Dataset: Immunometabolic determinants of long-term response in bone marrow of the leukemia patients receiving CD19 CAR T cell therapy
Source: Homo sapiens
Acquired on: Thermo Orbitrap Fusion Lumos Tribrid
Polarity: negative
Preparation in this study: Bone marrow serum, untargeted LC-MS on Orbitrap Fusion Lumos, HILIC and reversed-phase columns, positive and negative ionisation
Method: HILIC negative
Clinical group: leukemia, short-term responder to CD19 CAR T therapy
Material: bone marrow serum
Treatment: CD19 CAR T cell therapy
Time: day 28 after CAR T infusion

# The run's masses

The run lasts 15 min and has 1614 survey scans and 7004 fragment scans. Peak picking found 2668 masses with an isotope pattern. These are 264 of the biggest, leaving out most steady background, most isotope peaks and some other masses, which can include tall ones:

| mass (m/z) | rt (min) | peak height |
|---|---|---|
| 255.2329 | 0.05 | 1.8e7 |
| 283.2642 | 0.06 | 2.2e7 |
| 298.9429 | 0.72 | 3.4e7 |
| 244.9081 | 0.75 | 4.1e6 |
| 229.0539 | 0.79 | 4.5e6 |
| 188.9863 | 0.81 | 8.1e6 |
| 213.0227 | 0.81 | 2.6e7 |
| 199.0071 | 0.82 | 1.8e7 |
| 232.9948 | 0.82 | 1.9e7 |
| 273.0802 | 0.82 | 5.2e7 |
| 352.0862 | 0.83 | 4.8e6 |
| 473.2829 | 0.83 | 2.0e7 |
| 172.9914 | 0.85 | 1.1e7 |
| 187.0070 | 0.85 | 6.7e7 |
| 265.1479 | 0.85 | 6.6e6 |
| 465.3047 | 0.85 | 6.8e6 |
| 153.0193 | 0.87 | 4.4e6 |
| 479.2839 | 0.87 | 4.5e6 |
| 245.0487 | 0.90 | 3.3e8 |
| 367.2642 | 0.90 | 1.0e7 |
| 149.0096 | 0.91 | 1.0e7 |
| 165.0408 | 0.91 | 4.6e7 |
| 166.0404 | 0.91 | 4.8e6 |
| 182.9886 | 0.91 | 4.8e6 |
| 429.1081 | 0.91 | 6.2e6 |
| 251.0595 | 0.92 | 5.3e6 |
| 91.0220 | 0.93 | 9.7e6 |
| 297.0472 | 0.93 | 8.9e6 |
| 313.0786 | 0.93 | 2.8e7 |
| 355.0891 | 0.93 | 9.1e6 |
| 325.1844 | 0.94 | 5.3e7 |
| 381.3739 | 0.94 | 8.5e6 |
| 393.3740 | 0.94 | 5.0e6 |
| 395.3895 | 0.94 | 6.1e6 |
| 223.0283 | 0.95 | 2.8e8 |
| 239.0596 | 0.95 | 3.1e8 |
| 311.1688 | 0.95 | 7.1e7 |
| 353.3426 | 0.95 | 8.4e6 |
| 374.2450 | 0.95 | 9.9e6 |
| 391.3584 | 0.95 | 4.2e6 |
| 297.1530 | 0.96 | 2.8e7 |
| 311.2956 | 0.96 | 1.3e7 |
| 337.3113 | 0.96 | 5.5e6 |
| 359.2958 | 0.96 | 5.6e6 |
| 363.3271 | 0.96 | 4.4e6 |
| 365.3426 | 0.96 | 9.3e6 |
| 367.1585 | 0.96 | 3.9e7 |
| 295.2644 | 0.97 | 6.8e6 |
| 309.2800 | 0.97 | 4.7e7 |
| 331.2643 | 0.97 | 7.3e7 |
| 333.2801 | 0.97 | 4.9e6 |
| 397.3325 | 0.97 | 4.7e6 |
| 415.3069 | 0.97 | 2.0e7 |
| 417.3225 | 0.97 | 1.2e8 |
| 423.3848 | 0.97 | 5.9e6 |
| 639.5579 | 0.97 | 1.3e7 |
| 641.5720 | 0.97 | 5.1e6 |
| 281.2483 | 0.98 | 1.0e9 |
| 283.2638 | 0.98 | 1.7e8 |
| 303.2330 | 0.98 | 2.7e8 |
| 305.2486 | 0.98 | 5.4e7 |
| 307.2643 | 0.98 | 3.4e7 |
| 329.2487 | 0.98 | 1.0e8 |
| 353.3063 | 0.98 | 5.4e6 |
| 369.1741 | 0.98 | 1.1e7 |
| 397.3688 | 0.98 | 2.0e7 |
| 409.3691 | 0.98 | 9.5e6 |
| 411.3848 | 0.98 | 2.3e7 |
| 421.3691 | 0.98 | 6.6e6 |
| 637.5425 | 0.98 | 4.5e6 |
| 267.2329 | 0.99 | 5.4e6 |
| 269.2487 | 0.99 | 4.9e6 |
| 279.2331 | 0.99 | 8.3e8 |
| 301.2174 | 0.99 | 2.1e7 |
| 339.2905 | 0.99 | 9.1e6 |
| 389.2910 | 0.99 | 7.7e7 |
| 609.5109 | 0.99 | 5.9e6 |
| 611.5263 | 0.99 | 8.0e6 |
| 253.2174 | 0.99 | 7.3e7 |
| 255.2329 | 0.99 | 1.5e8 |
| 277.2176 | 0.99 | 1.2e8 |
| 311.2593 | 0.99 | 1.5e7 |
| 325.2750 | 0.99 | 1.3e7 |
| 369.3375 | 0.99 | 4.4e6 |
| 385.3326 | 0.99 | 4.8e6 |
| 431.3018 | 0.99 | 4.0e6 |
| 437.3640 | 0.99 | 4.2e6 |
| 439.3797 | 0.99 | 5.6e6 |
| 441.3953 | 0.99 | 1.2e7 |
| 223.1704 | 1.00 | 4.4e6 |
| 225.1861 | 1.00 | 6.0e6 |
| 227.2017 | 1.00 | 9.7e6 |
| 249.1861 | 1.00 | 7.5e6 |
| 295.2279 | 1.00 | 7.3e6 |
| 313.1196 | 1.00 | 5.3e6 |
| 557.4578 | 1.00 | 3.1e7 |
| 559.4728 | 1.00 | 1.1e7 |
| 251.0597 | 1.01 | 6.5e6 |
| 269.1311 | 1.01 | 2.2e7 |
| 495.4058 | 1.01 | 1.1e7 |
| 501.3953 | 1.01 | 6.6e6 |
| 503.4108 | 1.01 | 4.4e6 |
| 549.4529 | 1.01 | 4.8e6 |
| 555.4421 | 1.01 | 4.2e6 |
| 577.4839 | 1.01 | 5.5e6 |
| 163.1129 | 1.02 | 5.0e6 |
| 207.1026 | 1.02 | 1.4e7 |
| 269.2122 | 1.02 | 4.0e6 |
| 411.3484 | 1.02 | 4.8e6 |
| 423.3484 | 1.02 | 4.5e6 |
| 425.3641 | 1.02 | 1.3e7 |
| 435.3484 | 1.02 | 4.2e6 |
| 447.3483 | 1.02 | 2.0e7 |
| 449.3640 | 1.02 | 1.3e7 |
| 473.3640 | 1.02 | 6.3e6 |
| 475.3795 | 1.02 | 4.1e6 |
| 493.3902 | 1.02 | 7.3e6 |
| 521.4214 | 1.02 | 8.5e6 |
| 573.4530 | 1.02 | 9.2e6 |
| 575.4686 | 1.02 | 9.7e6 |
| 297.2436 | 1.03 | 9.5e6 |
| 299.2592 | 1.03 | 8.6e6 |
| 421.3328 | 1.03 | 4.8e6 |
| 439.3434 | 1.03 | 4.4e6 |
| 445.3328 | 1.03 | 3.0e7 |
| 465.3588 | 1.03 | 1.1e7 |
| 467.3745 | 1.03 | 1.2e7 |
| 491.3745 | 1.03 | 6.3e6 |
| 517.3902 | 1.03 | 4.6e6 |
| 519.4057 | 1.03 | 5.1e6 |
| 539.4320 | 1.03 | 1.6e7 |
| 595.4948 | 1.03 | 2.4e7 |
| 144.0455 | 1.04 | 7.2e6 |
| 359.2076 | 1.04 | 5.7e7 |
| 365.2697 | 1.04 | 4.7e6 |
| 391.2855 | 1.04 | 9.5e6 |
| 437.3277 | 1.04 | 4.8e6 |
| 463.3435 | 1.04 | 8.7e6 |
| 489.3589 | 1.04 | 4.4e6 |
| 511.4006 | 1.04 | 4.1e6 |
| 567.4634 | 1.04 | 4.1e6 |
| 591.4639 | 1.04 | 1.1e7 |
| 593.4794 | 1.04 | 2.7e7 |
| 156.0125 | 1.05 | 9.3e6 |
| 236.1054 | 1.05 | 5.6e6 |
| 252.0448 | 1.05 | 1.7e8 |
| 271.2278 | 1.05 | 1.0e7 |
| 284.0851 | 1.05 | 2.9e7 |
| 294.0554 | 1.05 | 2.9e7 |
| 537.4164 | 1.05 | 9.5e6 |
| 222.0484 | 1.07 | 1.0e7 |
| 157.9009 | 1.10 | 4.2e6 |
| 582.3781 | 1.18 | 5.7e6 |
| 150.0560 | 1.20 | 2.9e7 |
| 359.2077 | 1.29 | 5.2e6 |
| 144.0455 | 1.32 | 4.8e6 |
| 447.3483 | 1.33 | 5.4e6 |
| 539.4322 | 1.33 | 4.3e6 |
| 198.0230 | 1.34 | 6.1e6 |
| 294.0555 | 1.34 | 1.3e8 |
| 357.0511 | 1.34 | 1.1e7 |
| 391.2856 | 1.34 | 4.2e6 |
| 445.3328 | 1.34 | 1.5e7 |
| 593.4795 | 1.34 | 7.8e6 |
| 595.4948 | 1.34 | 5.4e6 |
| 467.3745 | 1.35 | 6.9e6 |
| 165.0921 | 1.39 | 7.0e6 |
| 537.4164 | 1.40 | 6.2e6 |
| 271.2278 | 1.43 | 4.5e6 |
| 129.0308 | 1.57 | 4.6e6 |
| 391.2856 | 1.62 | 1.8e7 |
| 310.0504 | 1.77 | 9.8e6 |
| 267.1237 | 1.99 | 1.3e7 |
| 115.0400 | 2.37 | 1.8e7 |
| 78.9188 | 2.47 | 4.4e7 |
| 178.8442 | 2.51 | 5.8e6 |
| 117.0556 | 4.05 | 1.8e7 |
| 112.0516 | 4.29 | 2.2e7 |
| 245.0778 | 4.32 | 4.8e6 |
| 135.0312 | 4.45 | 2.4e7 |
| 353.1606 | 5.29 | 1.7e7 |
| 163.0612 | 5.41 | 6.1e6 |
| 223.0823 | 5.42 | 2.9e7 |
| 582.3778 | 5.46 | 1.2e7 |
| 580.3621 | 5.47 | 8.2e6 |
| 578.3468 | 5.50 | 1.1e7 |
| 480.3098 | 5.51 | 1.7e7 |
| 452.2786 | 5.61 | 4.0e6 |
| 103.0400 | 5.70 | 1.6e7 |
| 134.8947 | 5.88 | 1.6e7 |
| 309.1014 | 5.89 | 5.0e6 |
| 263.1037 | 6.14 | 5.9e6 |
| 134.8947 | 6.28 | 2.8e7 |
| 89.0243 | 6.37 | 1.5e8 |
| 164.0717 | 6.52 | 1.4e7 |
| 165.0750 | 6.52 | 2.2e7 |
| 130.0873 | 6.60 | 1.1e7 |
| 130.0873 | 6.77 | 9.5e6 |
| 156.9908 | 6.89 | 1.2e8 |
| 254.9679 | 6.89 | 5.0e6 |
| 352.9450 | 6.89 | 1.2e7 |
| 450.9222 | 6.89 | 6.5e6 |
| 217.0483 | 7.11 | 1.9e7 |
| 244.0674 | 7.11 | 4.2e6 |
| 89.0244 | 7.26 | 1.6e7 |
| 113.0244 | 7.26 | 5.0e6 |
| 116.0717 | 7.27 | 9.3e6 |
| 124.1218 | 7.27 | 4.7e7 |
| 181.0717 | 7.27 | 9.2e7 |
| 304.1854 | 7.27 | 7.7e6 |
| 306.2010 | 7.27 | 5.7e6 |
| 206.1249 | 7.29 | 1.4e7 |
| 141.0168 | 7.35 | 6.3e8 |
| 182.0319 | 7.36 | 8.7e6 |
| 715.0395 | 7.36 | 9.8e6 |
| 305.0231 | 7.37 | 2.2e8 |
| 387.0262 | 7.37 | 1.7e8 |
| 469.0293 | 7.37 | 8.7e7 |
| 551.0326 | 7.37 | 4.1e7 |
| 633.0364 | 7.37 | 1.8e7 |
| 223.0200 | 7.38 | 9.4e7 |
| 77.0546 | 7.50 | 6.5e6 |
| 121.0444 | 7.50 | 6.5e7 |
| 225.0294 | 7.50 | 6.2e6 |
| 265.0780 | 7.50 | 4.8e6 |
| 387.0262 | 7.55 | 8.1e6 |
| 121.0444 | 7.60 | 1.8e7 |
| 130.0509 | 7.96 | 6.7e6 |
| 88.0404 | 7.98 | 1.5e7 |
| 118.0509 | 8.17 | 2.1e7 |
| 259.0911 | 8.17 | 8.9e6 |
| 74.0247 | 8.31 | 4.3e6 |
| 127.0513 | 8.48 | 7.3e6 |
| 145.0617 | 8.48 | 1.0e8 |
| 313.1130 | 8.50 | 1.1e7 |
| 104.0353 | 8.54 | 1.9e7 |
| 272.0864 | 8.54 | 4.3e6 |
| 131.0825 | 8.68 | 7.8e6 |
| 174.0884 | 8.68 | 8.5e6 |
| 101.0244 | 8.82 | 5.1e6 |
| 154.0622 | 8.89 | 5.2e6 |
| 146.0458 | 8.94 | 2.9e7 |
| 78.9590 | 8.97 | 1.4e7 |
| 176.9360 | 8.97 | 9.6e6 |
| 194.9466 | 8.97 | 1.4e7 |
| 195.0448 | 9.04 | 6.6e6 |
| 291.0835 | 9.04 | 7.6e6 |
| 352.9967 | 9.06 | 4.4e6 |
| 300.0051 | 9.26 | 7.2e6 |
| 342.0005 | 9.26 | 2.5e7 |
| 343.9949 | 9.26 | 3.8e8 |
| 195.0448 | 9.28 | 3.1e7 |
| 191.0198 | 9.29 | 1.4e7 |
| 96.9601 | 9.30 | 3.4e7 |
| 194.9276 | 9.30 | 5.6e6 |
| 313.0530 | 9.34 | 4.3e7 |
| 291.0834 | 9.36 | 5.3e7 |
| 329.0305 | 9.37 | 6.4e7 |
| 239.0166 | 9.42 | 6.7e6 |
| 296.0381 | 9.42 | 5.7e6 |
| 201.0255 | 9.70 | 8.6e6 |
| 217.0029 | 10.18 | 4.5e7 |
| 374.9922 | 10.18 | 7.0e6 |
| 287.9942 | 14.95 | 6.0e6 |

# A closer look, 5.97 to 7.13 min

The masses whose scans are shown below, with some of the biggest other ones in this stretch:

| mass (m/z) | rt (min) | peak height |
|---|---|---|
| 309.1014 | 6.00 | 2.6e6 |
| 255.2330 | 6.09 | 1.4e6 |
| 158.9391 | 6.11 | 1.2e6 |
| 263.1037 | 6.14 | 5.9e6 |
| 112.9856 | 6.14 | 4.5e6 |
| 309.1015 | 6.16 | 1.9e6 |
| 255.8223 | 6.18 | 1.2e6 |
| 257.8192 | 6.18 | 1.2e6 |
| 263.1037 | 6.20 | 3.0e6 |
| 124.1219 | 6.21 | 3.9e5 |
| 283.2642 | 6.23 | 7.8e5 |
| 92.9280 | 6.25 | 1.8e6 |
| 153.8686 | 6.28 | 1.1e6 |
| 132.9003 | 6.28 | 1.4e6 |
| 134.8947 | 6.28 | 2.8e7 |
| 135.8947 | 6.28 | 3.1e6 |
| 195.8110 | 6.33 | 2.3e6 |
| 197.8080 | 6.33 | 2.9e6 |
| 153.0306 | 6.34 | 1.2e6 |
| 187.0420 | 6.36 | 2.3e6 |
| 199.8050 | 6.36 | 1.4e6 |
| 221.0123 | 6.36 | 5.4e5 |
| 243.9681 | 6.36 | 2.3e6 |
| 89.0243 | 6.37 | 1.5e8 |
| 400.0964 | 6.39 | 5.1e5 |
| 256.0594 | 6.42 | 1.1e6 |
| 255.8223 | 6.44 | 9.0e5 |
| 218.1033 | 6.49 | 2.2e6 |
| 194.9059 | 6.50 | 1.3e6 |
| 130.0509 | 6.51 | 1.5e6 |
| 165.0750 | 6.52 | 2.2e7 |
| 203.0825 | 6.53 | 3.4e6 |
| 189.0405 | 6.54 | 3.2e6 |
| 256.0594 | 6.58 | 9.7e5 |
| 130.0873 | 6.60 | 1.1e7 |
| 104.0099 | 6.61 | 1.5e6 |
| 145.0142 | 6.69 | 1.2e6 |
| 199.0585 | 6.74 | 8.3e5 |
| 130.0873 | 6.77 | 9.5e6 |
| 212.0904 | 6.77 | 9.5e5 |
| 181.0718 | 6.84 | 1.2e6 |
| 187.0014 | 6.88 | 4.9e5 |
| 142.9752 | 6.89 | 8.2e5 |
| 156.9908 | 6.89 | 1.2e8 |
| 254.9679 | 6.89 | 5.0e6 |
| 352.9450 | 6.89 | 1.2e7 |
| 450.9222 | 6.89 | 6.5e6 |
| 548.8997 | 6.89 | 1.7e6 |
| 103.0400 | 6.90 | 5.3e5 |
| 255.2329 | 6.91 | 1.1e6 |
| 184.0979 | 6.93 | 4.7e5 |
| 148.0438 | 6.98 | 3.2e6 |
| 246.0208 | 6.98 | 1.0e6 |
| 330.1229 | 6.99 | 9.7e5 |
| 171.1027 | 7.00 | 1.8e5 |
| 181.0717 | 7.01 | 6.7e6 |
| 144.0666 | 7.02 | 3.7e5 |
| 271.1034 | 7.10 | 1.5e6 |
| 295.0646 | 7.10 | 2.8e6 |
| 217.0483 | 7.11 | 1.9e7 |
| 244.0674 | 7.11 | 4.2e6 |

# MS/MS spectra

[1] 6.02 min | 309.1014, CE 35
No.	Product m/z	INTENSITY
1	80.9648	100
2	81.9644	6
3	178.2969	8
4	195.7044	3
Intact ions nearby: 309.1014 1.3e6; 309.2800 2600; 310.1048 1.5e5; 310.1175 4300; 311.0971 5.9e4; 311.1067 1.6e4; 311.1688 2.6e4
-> Likely formula C12H22O7S ([M-H]-, ion C12H21O7S-).
Fragment ions: m/z 80.9648 HO3S-

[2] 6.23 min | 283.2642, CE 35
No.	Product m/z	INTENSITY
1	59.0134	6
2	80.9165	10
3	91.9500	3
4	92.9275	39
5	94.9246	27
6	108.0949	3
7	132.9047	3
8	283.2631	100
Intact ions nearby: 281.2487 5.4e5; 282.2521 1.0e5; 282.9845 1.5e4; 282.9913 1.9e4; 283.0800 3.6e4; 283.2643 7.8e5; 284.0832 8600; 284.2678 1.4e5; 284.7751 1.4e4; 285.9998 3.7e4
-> Likely formula C18H36O2 ([M-H]-, ion C18H35O2-).

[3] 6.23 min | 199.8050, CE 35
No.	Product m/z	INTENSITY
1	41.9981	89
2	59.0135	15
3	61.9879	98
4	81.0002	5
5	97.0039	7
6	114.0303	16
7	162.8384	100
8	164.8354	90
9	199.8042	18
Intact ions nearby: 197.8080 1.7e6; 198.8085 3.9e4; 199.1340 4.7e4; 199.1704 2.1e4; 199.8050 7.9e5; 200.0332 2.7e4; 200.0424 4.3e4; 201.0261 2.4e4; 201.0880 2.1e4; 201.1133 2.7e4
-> Reads as inorganic or metal-containing ion.

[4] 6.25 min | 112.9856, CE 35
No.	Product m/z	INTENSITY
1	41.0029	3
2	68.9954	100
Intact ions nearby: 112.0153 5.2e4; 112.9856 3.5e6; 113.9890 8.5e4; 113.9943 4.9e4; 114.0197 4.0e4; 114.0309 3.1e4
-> Tentatively Trifluoroacetic acid, O=C(O)C(F)(F)F or a related isomer (C2HF3O2, [M-H]-).
Ranked candidates for C2HF3O2 [M-H]-: Trifluoroacetic acid, O=C(O)C(F)(F)F (0.49) | other (0.51)
Fragment ions: m/z 68.9954 CF3- (CO2 lost)

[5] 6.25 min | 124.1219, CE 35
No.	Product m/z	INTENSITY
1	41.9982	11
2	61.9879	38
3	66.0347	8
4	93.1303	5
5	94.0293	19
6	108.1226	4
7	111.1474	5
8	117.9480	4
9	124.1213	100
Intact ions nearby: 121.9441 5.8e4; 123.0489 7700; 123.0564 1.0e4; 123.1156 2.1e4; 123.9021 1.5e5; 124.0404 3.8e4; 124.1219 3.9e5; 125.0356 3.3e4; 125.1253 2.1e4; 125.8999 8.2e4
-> No confident formula. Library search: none.

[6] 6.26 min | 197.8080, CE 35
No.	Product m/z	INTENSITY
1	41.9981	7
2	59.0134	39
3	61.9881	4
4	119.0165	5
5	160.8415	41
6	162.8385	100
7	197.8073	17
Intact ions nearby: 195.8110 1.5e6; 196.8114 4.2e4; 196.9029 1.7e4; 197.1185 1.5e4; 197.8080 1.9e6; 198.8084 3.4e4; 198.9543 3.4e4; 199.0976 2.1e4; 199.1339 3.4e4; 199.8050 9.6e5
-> Reads as inorganic or metal-containing ion.

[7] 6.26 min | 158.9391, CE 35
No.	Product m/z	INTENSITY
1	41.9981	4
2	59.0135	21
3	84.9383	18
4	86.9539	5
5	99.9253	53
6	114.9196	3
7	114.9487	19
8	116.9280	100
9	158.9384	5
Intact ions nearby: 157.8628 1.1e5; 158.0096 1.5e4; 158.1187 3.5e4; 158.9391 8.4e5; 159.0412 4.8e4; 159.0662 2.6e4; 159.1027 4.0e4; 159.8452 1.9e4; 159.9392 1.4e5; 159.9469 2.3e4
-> Reads as inorganic or metal-containing ion.

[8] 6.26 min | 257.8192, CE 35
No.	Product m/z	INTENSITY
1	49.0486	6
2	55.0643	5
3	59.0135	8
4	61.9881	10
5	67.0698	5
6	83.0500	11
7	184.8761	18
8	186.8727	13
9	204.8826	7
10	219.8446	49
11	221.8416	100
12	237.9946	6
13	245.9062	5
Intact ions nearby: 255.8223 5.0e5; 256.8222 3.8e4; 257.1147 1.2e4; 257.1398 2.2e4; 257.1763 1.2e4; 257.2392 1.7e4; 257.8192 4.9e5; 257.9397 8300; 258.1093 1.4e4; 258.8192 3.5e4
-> Reads as inorganic or metal-containing ion.

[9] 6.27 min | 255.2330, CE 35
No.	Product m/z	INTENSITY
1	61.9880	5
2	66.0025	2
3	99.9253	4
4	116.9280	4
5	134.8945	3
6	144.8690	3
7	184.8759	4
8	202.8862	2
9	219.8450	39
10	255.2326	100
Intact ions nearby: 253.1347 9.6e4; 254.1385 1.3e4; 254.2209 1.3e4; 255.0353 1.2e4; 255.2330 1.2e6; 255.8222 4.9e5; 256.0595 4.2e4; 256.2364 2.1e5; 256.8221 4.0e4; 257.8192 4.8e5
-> Tentative composition C16H31O2-.

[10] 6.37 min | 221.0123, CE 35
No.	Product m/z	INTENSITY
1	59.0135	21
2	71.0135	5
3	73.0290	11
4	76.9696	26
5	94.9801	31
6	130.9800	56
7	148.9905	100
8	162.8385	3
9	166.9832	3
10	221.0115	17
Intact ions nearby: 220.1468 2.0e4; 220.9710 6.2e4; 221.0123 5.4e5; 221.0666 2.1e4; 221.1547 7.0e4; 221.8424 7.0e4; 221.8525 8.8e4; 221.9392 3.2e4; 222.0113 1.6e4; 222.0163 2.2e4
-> Best formula C7H10O6S as [M-H]-; not identified further.
Fragment ions: m/z 59.0135 C2H3O2- | m/z 71.0135 C3H3O2- | m/z 73.0290 C3H5O2- | m/z 76.9696 CHO2S- | m/z 94.9801 CH3O3S- | m/z 130.9800 C4H3O3S- (C3H6O3 lost) | m/z 148.9905 C4H5O4S- (C3H4O2 lost) | m/z 221.0115 C7H9O6S- (precursor)

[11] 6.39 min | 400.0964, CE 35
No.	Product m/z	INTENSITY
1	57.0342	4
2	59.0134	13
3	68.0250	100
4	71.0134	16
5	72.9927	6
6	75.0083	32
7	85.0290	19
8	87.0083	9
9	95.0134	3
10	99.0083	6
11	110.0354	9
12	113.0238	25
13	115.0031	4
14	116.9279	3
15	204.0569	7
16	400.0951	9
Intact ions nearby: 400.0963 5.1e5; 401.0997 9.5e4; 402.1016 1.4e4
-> Likely formula C16H17F2N3O7 ([M-H]-, ion C16H16F2N3O7-).
Ranked candidates for C16H17F2N3O7 [M-H]-: O=C(O)C1OC(OC(Cn2cncn2)c2ccc(F)cc2F)C(O)C(O)C1O (in silico) (0.22) | other (0.78)
Fragment ions: m/z 59.0134 C2H3O2- | m/z 71.0134 C3H3O2- | m/z 72.9927 C2HO3- | m/z 75.0083 C2H3O3- | m/z 85.0290 C4H5O2- | m/z 87.0083 C3H3O3- | m/z 99.0083 C4H3O3- | m/z 110.0354 C4H4N3O- | m/z 113.0238 C5H5O3- | m/z 204.0569 C10H7FN3O- | m/z 400.0951 C16H16F2N3O7- (precursor)

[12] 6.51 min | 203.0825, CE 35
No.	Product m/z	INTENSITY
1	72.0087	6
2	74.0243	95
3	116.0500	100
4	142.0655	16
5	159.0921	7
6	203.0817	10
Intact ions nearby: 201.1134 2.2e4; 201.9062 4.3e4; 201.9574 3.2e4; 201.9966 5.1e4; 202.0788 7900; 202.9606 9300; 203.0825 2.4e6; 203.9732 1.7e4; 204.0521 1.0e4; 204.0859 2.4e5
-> Likely formula C11H12N2O2 ([M-H]-, ion C11H11N2O2-).
Fragment ions: m/z 72.0087 C2H2NO2- | m/z 74.0243 C2H4NO2- | m/z 116.0500 C8H6N- (C3H5NO2 lost) | m/z 142.0655 C10H8N- (CH3NO2 lost) | m/z 159.0921 C10H11N2- (CO2 lost) | m/z 203.0817 C11H11N2O2- (precursor)

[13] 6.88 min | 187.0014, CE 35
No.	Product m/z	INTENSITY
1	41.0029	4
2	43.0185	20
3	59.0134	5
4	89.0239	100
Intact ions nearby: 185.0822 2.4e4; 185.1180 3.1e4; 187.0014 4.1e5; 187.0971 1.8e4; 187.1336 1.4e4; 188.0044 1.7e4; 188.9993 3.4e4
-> Ion C3H8O7P-; neutral C3H9O7P, RDBE 0; structure open.
Fragment ions: m/z 43.0185 C2H3O- | m/z 59.0134 C2H3O2- | m/z 89.0239 C3H5O3- (H3PO4 lost)

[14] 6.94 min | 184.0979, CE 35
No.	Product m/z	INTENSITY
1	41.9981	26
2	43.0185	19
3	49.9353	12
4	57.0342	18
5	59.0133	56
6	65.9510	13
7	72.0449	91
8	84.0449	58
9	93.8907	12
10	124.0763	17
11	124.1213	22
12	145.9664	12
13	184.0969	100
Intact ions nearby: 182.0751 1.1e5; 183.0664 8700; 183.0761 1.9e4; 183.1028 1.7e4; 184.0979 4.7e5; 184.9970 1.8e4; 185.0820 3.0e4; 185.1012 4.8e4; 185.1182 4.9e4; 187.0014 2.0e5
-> The ion is C9H14NO3-.
Fragment ions: m/z 41.9981 CNO- | m/z 43.0185 C2H3O- | m/z 57.0342 C3H5O- | m/z 59.0133 C2H3O2- | m/z 72.0449 C3H6NO- | m/z 84.0449 C4H6NO- | m/z 124.0763 C7H10NO- (C2H4O2 lost) | m/z 184.0969 C9H14NO3- (precursor)

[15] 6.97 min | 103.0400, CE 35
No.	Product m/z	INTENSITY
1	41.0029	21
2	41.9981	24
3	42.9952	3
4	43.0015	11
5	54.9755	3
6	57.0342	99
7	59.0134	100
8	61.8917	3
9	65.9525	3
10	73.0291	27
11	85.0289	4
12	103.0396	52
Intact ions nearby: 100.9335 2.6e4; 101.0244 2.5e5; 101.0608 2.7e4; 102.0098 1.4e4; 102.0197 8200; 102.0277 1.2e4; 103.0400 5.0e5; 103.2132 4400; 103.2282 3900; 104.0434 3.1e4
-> The ion is C4H7O3-.
Fragment ions: m/z 41.0029 C2HO- (C2H6O2 lost) | m/z 57.0342 C3H5O- (CH2O2 lost) | m/z 59.0134 C2H3O2- (C2H4O lost) | m/z 73.0291 C3H5O2- (CH2O lost) | m/z 85.0289 C4H5O2- (H2O lost) | m/z 103.0396 C4H7O3- (precursor)

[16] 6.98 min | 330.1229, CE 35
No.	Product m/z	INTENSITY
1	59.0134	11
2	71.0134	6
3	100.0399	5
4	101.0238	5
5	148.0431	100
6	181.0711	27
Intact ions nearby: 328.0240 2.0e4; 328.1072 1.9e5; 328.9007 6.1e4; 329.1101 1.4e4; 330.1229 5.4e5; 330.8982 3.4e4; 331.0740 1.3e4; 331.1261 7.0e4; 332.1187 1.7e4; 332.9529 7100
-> Tentative formulas, best first: C11H24NO8S- 0.76. Under C11H24NO8S-: fragments: 181.0711 C6H13O6-, 148.0431 C5H10NO2S-, 101.0238 C4H5O3-, 100.0399 C4H6NO2-, 71.0134 C3H3O2-, 59.0134 C2H3O2-. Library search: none.

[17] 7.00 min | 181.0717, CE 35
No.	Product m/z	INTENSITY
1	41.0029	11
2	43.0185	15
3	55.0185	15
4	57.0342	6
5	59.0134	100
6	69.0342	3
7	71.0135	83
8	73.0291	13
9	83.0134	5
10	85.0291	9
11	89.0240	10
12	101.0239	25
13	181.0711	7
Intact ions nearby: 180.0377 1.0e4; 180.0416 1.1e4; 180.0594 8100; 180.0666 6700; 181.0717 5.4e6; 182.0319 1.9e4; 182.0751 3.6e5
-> C6H14O6, [M-H]-: Mannitol or an isomer (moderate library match). OCC(O)C(O)C(O)C(O)CO.
Fragment ions: m/z 41.0029 C2HO- | m/z 43.0185 C2H3O- | m/z 55.0185 C3H3O- | m/z 57.0342 C3H5O- | m/z 59.0134 C2H3O2- | m/z 71.0135 C3H3O2- | m/z 73.0291 C3H5O2- | m/z 83.0134 C4H3O2- | m/z 85.0291 C4H5O2- | m/z 89.0240 C3H5O3- (C3H8O3 lost) | m/z 101.0239 C4H5O3- | m/z 181.0711 C6H13O6- (precursor)

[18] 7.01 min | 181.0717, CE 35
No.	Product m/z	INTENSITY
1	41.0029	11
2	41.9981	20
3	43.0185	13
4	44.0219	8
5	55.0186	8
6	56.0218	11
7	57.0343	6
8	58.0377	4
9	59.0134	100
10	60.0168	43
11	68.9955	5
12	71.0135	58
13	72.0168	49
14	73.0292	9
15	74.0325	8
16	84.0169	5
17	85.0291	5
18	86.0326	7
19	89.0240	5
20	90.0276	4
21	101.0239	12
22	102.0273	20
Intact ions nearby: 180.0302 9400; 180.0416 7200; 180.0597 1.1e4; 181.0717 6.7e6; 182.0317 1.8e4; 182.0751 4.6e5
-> The ion is C6H13O6-. May be an in-source fragment.
Fragment ions: m/z 41.0029 C2HO- | m/z 43.0185 C2H3O- | m/z 55.0186 C3H3O- | m/z 57.0343 C3H5O- | m/z 59.0134 C2H3O2- | m/z 71.0135 C3H3O2- | m/z 73.0292 C3H5O2- | m/z 85.0291 C4H5O2- | m/z 89.0240 C3H5O3- (C3H8O3 lost) | m/z 101.0239 C4H5O3-

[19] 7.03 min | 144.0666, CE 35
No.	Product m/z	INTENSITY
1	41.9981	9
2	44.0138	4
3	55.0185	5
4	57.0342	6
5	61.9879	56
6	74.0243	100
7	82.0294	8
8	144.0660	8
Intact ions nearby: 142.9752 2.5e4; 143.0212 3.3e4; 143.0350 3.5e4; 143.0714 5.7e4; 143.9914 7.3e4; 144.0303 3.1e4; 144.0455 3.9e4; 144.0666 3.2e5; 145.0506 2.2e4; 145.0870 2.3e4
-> The ion is C6H10NO3-.
Fragment ions: m/z 41.9981 CNO- | m/z 55.0185 C3H3O- (C3H7NO2 lost) | m/z 57.0342 C3H5O- (C3H5NO2 lost) | m/z 74.0243 C2H4NO2- (C4H6O lost) | m/z 82.0294 C4H4NO- (C2H6O2 lost) | m/z 144.0660 C6H10NO3- (precursor)

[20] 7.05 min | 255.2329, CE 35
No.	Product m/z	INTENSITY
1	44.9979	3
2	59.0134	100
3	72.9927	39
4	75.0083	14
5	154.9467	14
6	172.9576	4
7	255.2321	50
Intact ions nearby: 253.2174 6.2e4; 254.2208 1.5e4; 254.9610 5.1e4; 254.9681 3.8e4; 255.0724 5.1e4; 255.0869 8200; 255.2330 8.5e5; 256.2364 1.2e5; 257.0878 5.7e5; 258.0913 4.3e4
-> The ion is C16H31O2-.
Fragment ions: m/z 59.0134 C2H3O2- | m/z 255.2321 C16H31O2- (precursor)

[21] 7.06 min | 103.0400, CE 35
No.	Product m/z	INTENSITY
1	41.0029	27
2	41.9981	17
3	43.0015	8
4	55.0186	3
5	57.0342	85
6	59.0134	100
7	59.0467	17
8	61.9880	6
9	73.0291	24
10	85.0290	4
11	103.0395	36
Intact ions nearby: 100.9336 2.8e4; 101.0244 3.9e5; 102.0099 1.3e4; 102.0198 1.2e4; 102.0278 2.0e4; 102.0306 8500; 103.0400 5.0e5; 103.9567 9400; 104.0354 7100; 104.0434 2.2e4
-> The ion is C4H7O3-.
Fragment ions: m/z 41.0029 C2HO- (C2H6O2 lost) | m/z 57.0342 C3H5O- (CH2O2 lost) | m/z 59.0134 C2H3O2- (C2H4O lost) | m/z 73.0291 C3H5O2- (CH2O lost) | m/z 103.0395 C4H7O3- (precursor)

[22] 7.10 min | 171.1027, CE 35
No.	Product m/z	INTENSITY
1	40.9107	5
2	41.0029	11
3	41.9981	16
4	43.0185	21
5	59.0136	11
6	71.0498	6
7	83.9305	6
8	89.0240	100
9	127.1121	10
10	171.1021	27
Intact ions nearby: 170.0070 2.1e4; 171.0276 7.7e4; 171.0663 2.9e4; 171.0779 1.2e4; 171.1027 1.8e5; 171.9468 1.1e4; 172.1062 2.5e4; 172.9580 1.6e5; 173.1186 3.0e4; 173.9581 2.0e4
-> The ion is C9H15O3-.
Fragment ions: m/z 41.0029 C2HO- | m/z 43.0185 C2H3O- | m/z 59.0136 C2H3O2- | m/z 71.0498 C4H7O- | m/z 89.0240 C3H5O3- (C6H10 lost) | m/z 127.1121 C8H15O- (CO2 lost) | m/z 171.1021 C9H15O3- (precursor)

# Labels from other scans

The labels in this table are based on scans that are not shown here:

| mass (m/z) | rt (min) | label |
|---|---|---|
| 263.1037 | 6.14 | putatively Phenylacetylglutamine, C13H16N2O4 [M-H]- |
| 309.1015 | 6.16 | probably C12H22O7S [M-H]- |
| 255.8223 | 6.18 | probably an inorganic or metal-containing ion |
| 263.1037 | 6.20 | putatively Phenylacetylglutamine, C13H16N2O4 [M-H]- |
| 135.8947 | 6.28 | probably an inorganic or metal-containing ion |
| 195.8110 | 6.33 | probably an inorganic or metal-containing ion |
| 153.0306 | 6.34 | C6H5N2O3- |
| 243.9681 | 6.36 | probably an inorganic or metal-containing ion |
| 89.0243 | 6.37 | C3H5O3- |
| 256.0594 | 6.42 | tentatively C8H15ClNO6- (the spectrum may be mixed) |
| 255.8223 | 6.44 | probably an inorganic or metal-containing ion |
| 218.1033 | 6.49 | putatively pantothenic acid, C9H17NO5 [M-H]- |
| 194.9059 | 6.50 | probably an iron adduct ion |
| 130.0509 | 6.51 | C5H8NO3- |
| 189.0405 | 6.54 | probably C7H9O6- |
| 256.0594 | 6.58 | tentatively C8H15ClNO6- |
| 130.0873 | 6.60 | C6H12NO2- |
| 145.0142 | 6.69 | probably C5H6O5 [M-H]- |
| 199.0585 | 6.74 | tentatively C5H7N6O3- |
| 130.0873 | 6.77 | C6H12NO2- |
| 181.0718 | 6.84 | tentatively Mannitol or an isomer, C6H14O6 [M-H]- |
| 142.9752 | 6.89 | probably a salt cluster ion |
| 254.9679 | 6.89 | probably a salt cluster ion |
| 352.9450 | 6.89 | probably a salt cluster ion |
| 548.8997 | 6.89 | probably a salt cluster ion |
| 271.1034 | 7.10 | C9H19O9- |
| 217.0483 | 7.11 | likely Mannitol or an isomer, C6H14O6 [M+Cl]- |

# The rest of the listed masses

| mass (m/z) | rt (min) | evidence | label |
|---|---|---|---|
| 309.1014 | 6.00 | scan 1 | probably C12H22O7S [M-H]- |
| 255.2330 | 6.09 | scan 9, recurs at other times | tentatively C16H31O2- (perhaps background, or a peak's tail) |
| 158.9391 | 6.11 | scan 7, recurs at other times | probably an inorganic or metal-containing ion (perhaps background, or a peak's tail) |
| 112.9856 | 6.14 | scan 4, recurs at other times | tentatively Trifluoroacetic acid or an isomer, C2HF3O2 [M-H]-, usually a lab contaminant (perhaps background, or a peak's tail) |
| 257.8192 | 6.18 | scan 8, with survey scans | probably an isotope peak of 255.8223 |
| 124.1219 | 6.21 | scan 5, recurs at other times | unknown (perhaps background, or a peak's tail) |
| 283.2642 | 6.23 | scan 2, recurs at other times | probably C18H36O2 [M-H]- (perhaps background, or a peak's tail) |
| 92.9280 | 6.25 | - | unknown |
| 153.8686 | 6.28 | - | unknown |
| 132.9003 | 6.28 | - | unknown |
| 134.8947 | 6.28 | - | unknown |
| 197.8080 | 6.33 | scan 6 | probably an inorganic or metal-containing ion |
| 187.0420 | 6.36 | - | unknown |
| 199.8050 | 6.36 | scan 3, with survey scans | probably an isotope peak of 197.8080 |
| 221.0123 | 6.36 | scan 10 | probably C7H10O6S [M-H]- |
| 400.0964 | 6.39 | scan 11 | probably C16H17F2N3O7 [M-H]- |
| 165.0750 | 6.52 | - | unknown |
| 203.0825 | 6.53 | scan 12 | probably C11H12N2O2 [M-H]- |
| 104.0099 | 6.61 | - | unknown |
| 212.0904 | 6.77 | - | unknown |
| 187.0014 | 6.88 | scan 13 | C3H8O7P- |
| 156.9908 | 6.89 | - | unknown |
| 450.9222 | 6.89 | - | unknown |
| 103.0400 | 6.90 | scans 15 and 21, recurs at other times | C4H7O3- (perhaps background, or a peak's tail) |
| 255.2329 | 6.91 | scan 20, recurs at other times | C16H31O2- (perhaps background, or a peak's tail) |
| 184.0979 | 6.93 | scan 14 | C9H14NO3- |
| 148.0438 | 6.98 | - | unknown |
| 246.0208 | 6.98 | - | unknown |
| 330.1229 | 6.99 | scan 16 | unknown |
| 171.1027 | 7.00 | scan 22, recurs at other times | C9H15O3- (perhaps background, or a peak's tail) |
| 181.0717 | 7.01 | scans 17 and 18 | tentatively Mannitol or an isomer, C6H14O6 [M-H]- |
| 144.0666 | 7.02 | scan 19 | C6H10NO3- |
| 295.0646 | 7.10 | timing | probably [M+CF3COO]- of the molecule that gives 217.0483 (likely Mannitol or an isomer) |
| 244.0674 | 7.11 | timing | probably [M+NO3]- of the molecule that gives 217.0483 (likely Mannitol or an isomer) |

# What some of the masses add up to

- At 7.11 min, 3 masses probably come from one molecule, likely Mannitol or an isomer (C6H14O6): 217.0483 [M+Cl]-, 244.0674 [M+NO3]- and 295.0646 [M+CF3COO]-.